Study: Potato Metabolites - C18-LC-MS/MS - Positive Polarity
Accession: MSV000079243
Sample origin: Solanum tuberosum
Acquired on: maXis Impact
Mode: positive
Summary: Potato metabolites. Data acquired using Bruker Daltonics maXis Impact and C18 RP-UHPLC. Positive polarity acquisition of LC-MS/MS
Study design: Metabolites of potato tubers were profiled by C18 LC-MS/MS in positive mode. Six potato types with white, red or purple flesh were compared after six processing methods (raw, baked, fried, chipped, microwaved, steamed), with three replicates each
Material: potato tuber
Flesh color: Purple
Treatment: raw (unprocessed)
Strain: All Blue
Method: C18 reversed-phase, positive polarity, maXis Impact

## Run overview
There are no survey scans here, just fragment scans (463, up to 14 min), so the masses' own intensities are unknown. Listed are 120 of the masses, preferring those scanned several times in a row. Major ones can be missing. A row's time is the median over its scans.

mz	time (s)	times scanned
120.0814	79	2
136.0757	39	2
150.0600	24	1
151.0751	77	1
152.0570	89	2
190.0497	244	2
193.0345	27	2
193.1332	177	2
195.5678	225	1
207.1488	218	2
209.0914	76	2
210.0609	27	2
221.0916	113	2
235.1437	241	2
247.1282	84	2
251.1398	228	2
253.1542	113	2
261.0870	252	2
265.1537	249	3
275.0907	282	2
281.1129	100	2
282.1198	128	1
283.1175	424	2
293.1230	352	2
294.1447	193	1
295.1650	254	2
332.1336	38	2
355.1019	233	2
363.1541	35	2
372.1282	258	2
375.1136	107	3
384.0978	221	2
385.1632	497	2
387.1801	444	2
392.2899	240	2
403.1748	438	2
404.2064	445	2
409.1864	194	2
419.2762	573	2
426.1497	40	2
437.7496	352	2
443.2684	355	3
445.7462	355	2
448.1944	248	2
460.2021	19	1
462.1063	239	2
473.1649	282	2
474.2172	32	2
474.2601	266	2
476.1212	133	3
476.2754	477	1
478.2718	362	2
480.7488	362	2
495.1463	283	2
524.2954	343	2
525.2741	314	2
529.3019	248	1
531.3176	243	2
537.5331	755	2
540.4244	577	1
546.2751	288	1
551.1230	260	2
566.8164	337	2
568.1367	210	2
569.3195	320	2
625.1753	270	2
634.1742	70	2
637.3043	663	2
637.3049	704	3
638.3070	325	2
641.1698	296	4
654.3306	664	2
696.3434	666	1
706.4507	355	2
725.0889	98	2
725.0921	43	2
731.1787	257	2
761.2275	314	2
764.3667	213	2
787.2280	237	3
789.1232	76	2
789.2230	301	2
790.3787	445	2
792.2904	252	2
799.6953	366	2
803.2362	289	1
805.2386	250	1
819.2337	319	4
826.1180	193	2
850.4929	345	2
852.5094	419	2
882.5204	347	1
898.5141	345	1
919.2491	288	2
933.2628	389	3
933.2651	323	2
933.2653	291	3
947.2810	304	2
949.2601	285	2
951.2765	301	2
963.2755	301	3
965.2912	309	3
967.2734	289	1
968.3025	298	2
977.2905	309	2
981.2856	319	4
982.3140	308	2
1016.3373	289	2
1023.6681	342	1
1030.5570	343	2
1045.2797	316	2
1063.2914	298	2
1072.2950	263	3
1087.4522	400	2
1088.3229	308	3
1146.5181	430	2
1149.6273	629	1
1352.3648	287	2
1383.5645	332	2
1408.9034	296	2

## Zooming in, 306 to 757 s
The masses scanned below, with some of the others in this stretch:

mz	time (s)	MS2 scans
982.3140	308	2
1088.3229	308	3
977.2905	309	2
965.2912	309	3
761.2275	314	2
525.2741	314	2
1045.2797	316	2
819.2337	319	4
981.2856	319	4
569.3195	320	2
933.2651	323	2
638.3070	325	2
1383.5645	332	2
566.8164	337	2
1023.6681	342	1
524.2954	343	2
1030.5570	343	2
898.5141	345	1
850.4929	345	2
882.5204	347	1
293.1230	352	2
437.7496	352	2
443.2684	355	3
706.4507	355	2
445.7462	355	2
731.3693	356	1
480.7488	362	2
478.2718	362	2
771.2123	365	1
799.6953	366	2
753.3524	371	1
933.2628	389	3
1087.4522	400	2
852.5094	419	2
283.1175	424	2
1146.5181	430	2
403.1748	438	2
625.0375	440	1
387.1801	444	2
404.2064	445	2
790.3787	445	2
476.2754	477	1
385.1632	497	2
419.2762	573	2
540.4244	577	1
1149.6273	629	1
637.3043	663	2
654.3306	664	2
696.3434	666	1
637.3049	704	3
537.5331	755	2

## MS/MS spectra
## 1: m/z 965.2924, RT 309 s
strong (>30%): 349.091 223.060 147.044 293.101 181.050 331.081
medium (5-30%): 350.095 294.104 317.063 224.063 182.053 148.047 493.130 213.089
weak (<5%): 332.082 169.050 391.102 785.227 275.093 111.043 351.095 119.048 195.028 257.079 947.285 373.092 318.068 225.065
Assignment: Likely formula C44H52O24 ([M+H]+, ion C44H53O24+). (p = 0.87).
Peak formulas, by exact mass: 147.044 C9H7O2+; 169.050 C8H9O4+; 181.050 C9H9O4+; 223.060 C11H11O5+; 293.101 C15H17O6+; 331.081 C17H15O7+; 349.091 C17H17O8+; 391.102 C19H19O9+; 493.130 C30H21O7+

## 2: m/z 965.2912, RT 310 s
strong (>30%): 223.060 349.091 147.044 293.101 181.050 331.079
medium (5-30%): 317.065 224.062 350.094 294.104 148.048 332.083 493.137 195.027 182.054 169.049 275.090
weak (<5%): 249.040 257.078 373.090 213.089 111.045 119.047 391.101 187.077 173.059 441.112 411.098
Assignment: Likely formula C44H52O24 ([M+H]+, ion C44H53O24+). (p = 0.87).
Peak formulas, by exact mass: 111.045 C6H7O2+; 147.044 C9H7O2+; 169.049 C8H9O4+; 181.050 C9H9O4+; 223.060 C11H11O5+; 249.040 C12H9O6+; 275.090 C15H15O5+; 293.101 C15H17O6+; 317.065 C16H13O7+; 331.079 C17H15O7+; 349.091 C17H17O8+; 373.090 C19H17O8+; 493.137 C16H29O17+

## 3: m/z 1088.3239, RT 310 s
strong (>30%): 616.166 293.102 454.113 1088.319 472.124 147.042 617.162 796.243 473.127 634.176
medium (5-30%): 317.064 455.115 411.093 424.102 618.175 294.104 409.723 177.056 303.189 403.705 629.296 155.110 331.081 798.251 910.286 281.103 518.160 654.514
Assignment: Tentative composition C50H58NO26+. (p = 0.58).
Peak formulas, by exact mass: 281.103 C14H17O6+; 293.102 C15H17O6+; 317.064 C16H13O7+; 331.081 C17H15O7+; 411.093 C18H19O11+; 424.102 C22H18NO8+; 454.113 C23H20NO9+; 472.124 C23H22NO10+; 473.127 C20H25O13+; 518.160 C32H24NO6+; 616.166 C29H30NO14+; 617.162 C33H29O12+; 629.296 C34H45O11+; 634.176 C29H32NO15+; 796.243 C39H42NO17+; 1088.319 precursor

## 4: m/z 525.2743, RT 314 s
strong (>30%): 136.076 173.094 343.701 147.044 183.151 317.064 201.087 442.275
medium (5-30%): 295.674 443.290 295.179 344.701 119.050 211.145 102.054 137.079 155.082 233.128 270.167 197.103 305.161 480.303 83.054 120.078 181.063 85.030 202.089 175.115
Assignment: Low-mass fragments fit 136.076 C8H10NO+, 102.054 C4H8NO2+. Possible markers: 136.076 (tyrosine immonium).

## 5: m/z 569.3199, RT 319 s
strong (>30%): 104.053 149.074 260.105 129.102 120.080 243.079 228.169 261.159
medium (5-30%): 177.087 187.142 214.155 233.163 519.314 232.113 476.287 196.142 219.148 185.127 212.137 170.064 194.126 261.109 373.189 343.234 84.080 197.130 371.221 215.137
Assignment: Low-mass fragments fit 120.080 C8H10N+, 84.080 C5H10N+. Possible markers: 120.080 (phenylalanine immonium).

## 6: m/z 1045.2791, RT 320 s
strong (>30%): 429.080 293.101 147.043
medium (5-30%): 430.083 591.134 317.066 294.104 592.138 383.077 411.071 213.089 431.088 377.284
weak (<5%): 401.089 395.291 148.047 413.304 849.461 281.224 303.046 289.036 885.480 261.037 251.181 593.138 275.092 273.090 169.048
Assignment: Composition C48H53O26+; not identified further. (p = 0.99). Class: Flavonoids.
Peak formulas, by exact mass: 147.043 C9H7O2+; 293.101 C15H17O6+; 317.066 C16H13O7+; 377.284 C27H37O+; 383.077 C20H15O8+; 411.071 C21H15O9+; 429.080 C21H17O10+; 591.134 C27H27O15+

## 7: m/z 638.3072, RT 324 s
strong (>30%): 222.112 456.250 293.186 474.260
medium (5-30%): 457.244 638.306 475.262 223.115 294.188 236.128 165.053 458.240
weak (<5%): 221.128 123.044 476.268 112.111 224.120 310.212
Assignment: [M+H]+ of C34H43N3O9; best candidate, uncertain: O=C(CCc1ccc(O)c(O)c1)NCCCCN(CCCNC(=O)CCc1ccc(O)c(O)c1)C(=O)CCc1ccc(O)c(O)c1. (p = 0.52). Class: Phenols.
Peak formulas, by exact mass: 222.112 C12H16NO3+; 236.128 C13H18NO3+; 293.186 C16H25N2O3+; 456.250 C25H34N3O5+; 457.244 C23H37O9+; 458.240 C22H36NO9+; 474.260 C25H36N3O6+; 638.306 precursor
Structure candidates for C34H43N3O9 [M+H]+, most likely first: O=C(CCc1ccc(O)c(O)c1)NCCCCN(CCCNC(=O)CCc1ccc(O)c(O)c1)C(=O)CCc1ccc(O)c(O)c1 0.52; O=C(CCc1ccc(O)c(O)c1)NCCCNCCCCN(C(=O)CCc1ccc(O)c(O)c1)C(=O)CCc1ccc(O)c(O)c1 (in silico) 0.03; other 0.45

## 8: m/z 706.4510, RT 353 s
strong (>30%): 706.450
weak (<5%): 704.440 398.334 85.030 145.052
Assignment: Tentative composition C39H64NO10+.

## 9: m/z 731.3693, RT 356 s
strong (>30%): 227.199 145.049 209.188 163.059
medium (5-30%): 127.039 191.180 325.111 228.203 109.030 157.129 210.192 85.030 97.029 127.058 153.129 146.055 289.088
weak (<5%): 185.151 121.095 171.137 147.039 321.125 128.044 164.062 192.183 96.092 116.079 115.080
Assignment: Composition C32H59O18+; not identified further. (p = 0.99).
Peak formulas, by exact mass: 97.029 C5H5O2+; 127.039 C6H7O3+; 145.049 C6H9O4+; 163.059 C6H11O5+; 171.137 C10H19O2+; 191.180 C14H23+; 227.199 C14H27O2+; 325.111 C12H21O10+

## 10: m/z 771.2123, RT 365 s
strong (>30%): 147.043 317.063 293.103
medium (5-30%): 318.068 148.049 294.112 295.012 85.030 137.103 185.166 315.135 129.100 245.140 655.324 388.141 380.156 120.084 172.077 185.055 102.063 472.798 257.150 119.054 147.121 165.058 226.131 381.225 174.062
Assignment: Composition C37H39O18+; not identified further. (p = 1.00).
Peak formulas, by exact mass: 147.043 C9H7O2+; 293.103 C15H17O6+; 317.063 C16H13O7+

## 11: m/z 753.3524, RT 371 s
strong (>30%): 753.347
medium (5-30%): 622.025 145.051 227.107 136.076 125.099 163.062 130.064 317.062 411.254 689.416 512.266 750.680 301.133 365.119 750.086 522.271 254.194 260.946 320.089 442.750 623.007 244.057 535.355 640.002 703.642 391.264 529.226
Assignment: Tentative composition C32H58NaO18+. This ion alone may not settle the call.

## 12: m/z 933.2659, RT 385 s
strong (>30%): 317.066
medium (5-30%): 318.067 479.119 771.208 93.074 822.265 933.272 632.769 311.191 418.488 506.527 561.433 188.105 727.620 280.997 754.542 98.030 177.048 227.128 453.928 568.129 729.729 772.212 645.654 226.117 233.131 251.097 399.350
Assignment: [M]+ of C43H49O23; probably Petunidin-3-coumaroyl rutinoside-5-glucoside, COc1cc(-c2[o+]c3cc(O)cc(OC4OC(CO)C(O)C(O)C4O)c3cc2OC2OC(COC3OC(C)C(OC(=O)C=Cc4ccc(O)cc4)C(O)C3O)C(O)C(O)C2O)cc(O)c1O or a near isomer. (p = 0.87). Class: Flavonoids.
Peak formulas, by exact mass: 227.128 C12H19O4+; 317.066 C16H13O7+; 479.119 C22H23O12+; 771.208 C37H39O18+; 933.272 precursor
Structure candidates, most likely first: Petunidin-3-coumaroyl rutinoside-5-glucoside, COc1cc(-c2[o+]c3cc(O)cc(OC4OC(CO)C(O)C(O)C4O)c3cc2OC2OC(COC3OC(C)C(OC(=O)C=Cc4ccc(O)cc4)C(O)C3O)C(O)C(O)C2O)cc(O)c1O as [M]+ 0.45; COc1cc(-c2[o+]c3cc(O)cc(OC4OC(CO)C(O)C(O)C4O)c3cc2OC2OC(COC3OC(C)C(O)C(O)C3O)C(O)C(OC(=O)C=Cc3ccc(O)cc3)C2O)cc(O)c1O as [M]+ 0.07; COc1cc(-c2[o+]c3cc(O)cc(OC4OC(O)C(O)C(O)C4CO)c3cc2OC2OC(COC3OC(C)C(OC(=O)C=Cc4ccc(O)cc4)C(O)C3O)C(O)C(O)C2O)cc(O)c1O as [M]+ 0.05; COc1cc(-c2oc3cc(=O)cc(OC4OC(CO)C(O)C(O)C4O)c-3cc2OC2OC(COC3OC(C)C(OC(=O)C=Cc4ccc(O)cc4)C(O)C3O)C(O)C(O)C2O)cc(O)c1O as [M+H]+ 0.03; other 0.40

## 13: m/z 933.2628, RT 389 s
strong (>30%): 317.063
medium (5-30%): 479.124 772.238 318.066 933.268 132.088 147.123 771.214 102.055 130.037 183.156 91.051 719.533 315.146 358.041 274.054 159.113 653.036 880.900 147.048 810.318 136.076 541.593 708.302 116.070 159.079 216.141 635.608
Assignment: Composition C43H49O23+; not identified further. A better scan would help confirm this.

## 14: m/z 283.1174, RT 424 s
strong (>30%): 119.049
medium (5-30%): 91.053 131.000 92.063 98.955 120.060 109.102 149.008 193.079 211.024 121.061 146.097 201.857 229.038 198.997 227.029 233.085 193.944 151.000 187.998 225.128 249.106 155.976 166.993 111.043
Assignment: Tentative composition C14H19O6+. (p = 0.55).
Peak formulas, by exact mass: 91.053 C7H7+; 92.063 C7H8+•; 111.043 C6H7O2+; 119.049 C8H7O+; 149.008 C4H5O6+; 211.024 C9H7O6+ (loss of C5H12)

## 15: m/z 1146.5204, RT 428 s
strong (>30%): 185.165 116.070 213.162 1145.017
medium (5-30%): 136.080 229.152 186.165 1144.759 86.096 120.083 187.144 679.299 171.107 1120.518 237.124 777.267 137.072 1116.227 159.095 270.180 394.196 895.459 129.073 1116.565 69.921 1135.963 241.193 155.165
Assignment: Low-mass fragments fit 116.070 C5H10NO2+, 86.096 C5H12N+. Possible markers: 86.096 (leucine or isoleucine immonium).

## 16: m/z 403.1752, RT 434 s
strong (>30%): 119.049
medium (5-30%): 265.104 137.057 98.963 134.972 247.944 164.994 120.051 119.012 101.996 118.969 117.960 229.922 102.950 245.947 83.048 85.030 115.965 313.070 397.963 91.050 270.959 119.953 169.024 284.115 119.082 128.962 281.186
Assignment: Tentative composition C22H27O7+. (p = 0.77).
Peak formulas, by exact mass: 83.048 C5H7O+; 119.049 C8H7O+

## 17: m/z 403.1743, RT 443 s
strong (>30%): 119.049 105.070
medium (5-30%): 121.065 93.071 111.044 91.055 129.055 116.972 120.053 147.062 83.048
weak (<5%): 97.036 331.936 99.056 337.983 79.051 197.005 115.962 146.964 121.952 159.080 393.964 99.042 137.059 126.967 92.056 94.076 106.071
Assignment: Likely formula C22H26O7 ([M+H]+, ion C22H27O7+). (p = 0.91). Class: Benzene and substituted derivatives.
Peak formulas, by exact mass: 83.048 C5H7O+; 91.055 C7H7+; 105.070 C8H9+; 111.044 C6H7O2+; 119.049 C8H7O+; 121.065 C8H9O+; 129.055 C6H9O3+
Structure candidates for C22H26O7 [M+H]+, most likely first: Cc1ccc(C2OC3COC(c4ccc(CO)cc4)OC3C(C(O)CO)O2)cc1 (in silico) 0.06; Cc1ccc(C2OCC3OC(c4ccc(CO)cc4)OC(C(O)CO)C3O2)cc1 (in silico) 0.04; Cc1ccc(C(=O)OCC(O)C(O)C(O)C2COC(c3ccc(C)cc3)O2)cc1 (in silico) 0.04; other 0.86

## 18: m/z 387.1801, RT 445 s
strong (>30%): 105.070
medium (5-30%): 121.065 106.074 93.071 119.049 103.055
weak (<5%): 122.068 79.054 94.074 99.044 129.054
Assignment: [M+H]+ of C22H26O6; best candidate, uncertain: Cc1ccc(C2OC3COC(c4ccc(C)cc4)OC3C(C(O)CO)O2)cc1. (p = 0.51).
Peak formulas, by exact mass: 93.071 C7H9+; 105.070 C8H9+; 119.049 C8H7O+; 121.065 C8H9O+
Structure candidates for C22H26O6 [M+H]+, most likely first: Cc1ccc(C2OC3COC(c4ccc(C)cc4)OC3C(C(O)CO)O2)cc1 0.51; Cc1ccc(C2OCC(C3OC(c4ccc(C)cc4)OC3C(O)CO)O2)cc1 0.05; Cc1ccc(C2OCC(C(O)C(O)C3COC(c4ccc(C)cc4)O3)O2)cc1 0.04; other 0.40

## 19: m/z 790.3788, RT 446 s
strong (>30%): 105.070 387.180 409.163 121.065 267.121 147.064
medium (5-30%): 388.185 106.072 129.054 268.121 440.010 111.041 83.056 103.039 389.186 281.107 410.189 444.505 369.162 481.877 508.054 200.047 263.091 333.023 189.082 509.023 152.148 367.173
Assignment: Comes out with scan 18, and together they fit one molecule, C22H26O6, as [M+H]+ there and [2M+NH4]+ here. The ion is then C44H56NO12+.
Peak formulas, by exact mass: 103.039 C4H7O3+; 105.070 C8H9+; 121.065 C8H9O+; 129.054 C6H9O3+; 263.091 C14H15O5+; 267.121 C14H19O5+; 333.023 C15H9O9+; 367.173 C19H27O7+; 369.162 C29H21+; 387.180 C22H27O6+; 409.163 C24H25O6+; 410.189 C31H24N+; 508.054 C24H14NO12+

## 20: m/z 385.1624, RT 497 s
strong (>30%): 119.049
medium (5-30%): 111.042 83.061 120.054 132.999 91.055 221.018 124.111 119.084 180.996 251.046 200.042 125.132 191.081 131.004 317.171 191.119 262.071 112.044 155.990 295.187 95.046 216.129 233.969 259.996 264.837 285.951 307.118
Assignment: Tentative composition C22H25O6+. A better scan would help confirm this. (p = 0.78).
Peak formulas, by exact mass: 91.055 C7H7+; 119.049 C8H7O+; 125.132 C9H17+; 307.118 C16H19O6+ (loss of C6H6)
Structure candidates for C22H24O6 [M+H]+, most likely first: Cc1ccc(OCOC2COC3C(OC(=O)c4ccc(C)cc4)COC23)cc1 0.10; C=C(C)C=CC(=C)C(=O)OC1COC2C(OC(=O)c3ccc(C)cc3)COC12 0.03; other 0.87

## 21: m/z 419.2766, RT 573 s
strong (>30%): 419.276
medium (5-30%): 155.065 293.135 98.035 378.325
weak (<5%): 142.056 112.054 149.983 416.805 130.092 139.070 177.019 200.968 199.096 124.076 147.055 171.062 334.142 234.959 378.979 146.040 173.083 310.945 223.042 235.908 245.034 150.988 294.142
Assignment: Tentative composition C23H40NaO5+. This ion alone may not settle the call.

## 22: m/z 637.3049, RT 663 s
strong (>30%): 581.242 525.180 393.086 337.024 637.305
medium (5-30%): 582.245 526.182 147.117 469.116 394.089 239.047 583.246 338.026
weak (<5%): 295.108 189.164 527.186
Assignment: Tentative composition C33H51O8P2+. (p = 0.58).
Peak formulas, by exact mass: 147.117 C11H15+; 239.047 C11H12O4P+; 393.086 C15H23O8P2+; 469.116 C21H27O8P2+; 525.180 C25H35O8P2+; 581.242 C29H43O8P2+ (loss of C4H8); 637.305 precursor
Structure candidates for C33H50O8P2 [M+H]+, most likely first: CC(C)(C)c1ccc(OP2(=O)OCC3(CO2)COP(=O)(Oc2ccc(C(C)(C)C)cc2C(C)(C)C)OC3)c(C(C)(C)C)c1 0.47; other 0.53

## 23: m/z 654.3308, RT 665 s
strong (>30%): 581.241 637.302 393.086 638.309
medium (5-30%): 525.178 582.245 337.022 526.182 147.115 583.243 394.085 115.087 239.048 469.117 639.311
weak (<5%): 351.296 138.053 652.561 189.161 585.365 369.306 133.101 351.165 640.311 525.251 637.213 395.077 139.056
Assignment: Tentative composition C33H54NO8P2+. This spectrum alone may not be enough to confirm it. (p = 0.59).
Peak formulas, by exact mass: 337.022 C11H15O8P2+; 393.086 C15H23O8P2+; 469.117 C21H27O8P2+; 525.178 C25H35O8P2+; 581.241 C29H43O8P2+ (loss of C4H11N); 637.302 C33H51O8P2+ (loss of NH3); 638.309 C33H52O8P2+•
Structure candidates for C33H50O8P2 [M+NH4]+, most likely first: CC(C)(C)c1ccc(OP2(=O)OCC3(CO2)COP(=O)(Oc2ccc(C(C)(C)C)cc2C(C)(C)C)OC3)c(C(C)(C)C)c1 0.30; other 0.70

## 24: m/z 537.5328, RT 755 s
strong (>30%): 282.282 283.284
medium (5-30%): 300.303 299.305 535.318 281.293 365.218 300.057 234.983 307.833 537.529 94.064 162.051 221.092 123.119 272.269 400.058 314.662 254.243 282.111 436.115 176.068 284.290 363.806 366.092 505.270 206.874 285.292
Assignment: Tentative composition C34H69N2O2+.

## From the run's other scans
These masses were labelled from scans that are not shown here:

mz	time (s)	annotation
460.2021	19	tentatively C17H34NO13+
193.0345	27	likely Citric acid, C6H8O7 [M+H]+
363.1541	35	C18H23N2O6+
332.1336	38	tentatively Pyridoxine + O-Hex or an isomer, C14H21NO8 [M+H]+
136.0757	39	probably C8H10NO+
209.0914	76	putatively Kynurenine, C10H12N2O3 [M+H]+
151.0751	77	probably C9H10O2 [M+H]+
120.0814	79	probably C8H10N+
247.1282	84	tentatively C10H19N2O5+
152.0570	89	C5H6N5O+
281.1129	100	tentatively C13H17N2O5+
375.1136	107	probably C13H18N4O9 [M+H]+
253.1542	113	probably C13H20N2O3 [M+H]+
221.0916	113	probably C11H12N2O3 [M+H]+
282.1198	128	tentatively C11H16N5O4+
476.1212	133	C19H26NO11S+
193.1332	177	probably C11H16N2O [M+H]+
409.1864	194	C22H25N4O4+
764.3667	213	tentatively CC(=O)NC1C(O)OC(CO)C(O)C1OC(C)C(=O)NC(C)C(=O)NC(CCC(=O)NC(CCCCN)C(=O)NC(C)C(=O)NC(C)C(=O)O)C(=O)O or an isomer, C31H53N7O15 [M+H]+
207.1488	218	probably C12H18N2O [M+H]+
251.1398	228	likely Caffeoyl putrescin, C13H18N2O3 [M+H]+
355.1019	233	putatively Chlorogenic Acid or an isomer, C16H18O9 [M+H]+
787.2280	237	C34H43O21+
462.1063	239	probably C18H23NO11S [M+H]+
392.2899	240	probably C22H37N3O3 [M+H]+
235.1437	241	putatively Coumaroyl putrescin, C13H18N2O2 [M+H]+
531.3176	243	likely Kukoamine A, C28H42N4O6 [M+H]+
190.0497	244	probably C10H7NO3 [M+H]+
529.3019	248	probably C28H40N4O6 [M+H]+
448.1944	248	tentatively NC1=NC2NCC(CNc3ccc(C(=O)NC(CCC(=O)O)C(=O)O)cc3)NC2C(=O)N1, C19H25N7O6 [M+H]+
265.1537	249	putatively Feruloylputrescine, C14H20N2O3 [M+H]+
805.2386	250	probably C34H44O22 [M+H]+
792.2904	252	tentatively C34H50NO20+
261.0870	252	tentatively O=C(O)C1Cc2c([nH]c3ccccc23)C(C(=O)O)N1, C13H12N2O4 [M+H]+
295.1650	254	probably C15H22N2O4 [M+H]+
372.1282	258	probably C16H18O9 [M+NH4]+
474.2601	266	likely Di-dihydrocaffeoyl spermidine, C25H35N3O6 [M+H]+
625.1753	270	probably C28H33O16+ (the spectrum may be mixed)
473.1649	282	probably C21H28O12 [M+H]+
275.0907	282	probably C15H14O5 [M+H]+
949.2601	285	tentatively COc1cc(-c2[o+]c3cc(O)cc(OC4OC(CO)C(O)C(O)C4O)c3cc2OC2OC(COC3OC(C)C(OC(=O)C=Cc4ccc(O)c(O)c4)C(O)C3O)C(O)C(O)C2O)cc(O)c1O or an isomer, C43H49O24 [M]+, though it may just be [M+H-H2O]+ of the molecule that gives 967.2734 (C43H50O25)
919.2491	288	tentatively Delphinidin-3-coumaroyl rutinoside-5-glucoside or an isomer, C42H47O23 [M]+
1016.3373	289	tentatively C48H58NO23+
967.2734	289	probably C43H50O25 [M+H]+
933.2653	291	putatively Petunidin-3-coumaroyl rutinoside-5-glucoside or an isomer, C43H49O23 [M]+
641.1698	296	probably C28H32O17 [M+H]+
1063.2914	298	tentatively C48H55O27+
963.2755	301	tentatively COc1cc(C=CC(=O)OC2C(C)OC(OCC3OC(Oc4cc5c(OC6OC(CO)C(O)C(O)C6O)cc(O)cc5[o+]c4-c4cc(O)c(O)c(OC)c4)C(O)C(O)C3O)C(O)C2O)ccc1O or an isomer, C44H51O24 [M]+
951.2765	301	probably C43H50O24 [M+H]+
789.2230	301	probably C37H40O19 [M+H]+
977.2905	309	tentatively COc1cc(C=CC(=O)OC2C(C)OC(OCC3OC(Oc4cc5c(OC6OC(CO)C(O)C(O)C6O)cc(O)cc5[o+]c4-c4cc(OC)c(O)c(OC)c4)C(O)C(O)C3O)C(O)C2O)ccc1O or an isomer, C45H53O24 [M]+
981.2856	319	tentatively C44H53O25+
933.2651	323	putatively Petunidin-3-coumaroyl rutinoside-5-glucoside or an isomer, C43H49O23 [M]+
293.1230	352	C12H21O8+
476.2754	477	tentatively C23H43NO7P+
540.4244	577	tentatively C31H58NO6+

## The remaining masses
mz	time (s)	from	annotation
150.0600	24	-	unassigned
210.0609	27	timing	probably [M+NH4]+ of the molecule that gives 193.0345 (likely Citric acid)
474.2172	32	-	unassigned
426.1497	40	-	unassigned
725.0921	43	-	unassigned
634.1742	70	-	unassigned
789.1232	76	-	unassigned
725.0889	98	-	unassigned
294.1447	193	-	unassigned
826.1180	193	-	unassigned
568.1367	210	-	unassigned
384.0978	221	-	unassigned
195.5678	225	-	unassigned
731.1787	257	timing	probably [2M+Na]+ of the molecule that gives 372.1282 (C16H18O9)
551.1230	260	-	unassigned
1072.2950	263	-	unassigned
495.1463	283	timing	probably [M+Na]+ of the molecule that gives 473.1649 (C21H28O12)
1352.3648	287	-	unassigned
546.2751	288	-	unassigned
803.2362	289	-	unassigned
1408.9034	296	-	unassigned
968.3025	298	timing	probably [M+NH4]+ of the molecule that gives 951.2765 (C43H50O24)
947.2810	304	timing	probably [M+H-H2O]+ of the molecule that gives 965.2912 (C44H52O24)
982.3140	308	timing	probably [M+NH4]+ of the molecule that gives 965.2912 (C44H52O24)
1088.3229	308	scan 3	tentatively C50H58NO26+
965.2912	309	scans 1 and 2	probably C44H52O24 [M+H]+
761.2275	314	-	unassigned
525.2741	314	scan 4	unassigned
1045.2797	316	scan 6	C48H53O26+
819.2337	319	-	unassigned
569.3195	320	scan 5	unassigned
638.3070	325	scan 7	tentatively O=C(CCc1ccc(O)c(O)c1)NCCCCN(CCCNC(=O)CCc1ccc(O)c(O)c1)C(=O)CCc1ccc(O)c(O)c1, C34H43N3O9 [M+H]+
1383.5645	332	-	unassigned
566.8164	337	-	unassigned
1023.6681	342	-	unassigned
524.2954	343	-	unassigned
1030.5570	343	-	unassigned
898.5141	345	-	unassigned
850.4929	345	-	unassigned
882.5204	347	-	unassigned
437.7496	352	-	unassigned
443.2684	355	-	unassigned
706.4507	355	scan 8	tentatively C39H64NO10+
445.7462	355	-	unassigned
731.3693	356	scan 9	C32H59O18+
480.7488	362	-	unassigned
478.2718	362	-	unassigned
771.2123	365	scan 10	C37H39O18+
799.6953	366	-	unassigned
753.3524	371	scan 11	tentatively C32H58NaO18+
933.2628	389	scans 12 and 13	likely Petunidin-3-coumaroyl rutinoside-5-glucoside or an isomer, C43H49O23 [M]+
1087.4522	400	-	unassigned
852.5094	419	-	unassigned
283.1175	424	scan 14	tentatively C14H19O6+
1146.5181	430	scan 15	unassigned
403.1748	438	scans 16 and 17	probably C22H26O7 [M+H]+
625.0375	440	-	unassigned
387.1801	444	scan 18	tentatively Cc1ccc(C2OC3COC(c4ccc(C)cc4)OC3C(C(O)CO)O2)cc1, C22H26O6 [M+H]+
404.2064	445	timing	probably [M+NH4]+ of the molecule that gives 387.1801 (C22H26O6)
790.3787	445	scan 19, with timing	probably [2M+NH4]+ of the molecule that gives 387.1801 (C22H26O6)
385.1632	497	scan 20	tentatively C22H25O6+
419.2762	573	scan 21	tentatively C23H40NaO5+
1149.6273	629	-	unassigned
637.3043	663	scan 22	tentatively C33H51O8P2+
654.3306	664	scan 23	tentatively C33H54NO8P2+
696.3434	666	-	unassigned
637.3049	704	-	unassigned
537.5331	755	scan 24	tentatively C34H69N2O2+

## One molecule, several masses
- At 27 s, 2 masses probably come from one molecule, likely Citric acid (C6H8O7): 193.0345 [M+H]+ and 210.0609 [M+NH4]+.
- At 258 s, 2 masses probably come from one molecule, C16H18O9: 372.1282 [M+NH4]+ and 731.1787 [2M+Na]+.
- At 282 s, 2 masses probably come from one molecule, C21H28O12: 473.1649 [M+H]+ and 495.1463 [M+Na]+.
- At 301 s, 2 masses probably come from one molecule, C43H50O24: 951.2765 [M+H]+ and 968.3025 [M+NH4]+.
- At 309 s, 3 masses probably come from one molecule, C44H52O24: 965.2912 [M+H]+, 982.3140 [M+NH4]+ and 947.2810 [M+H-H2O]+.
- At 444 s, 3 masses probably come from one molecule, tentatively Cc1ccc(C2OC3COC(c4ccc(C)cc4)OC3C(C(O)CO)O2)cc1 (C22H26O6): 387.1801 [M+H]+, 404.2064 [M+NH4]+ and 790.3787 [2M+NH4]+.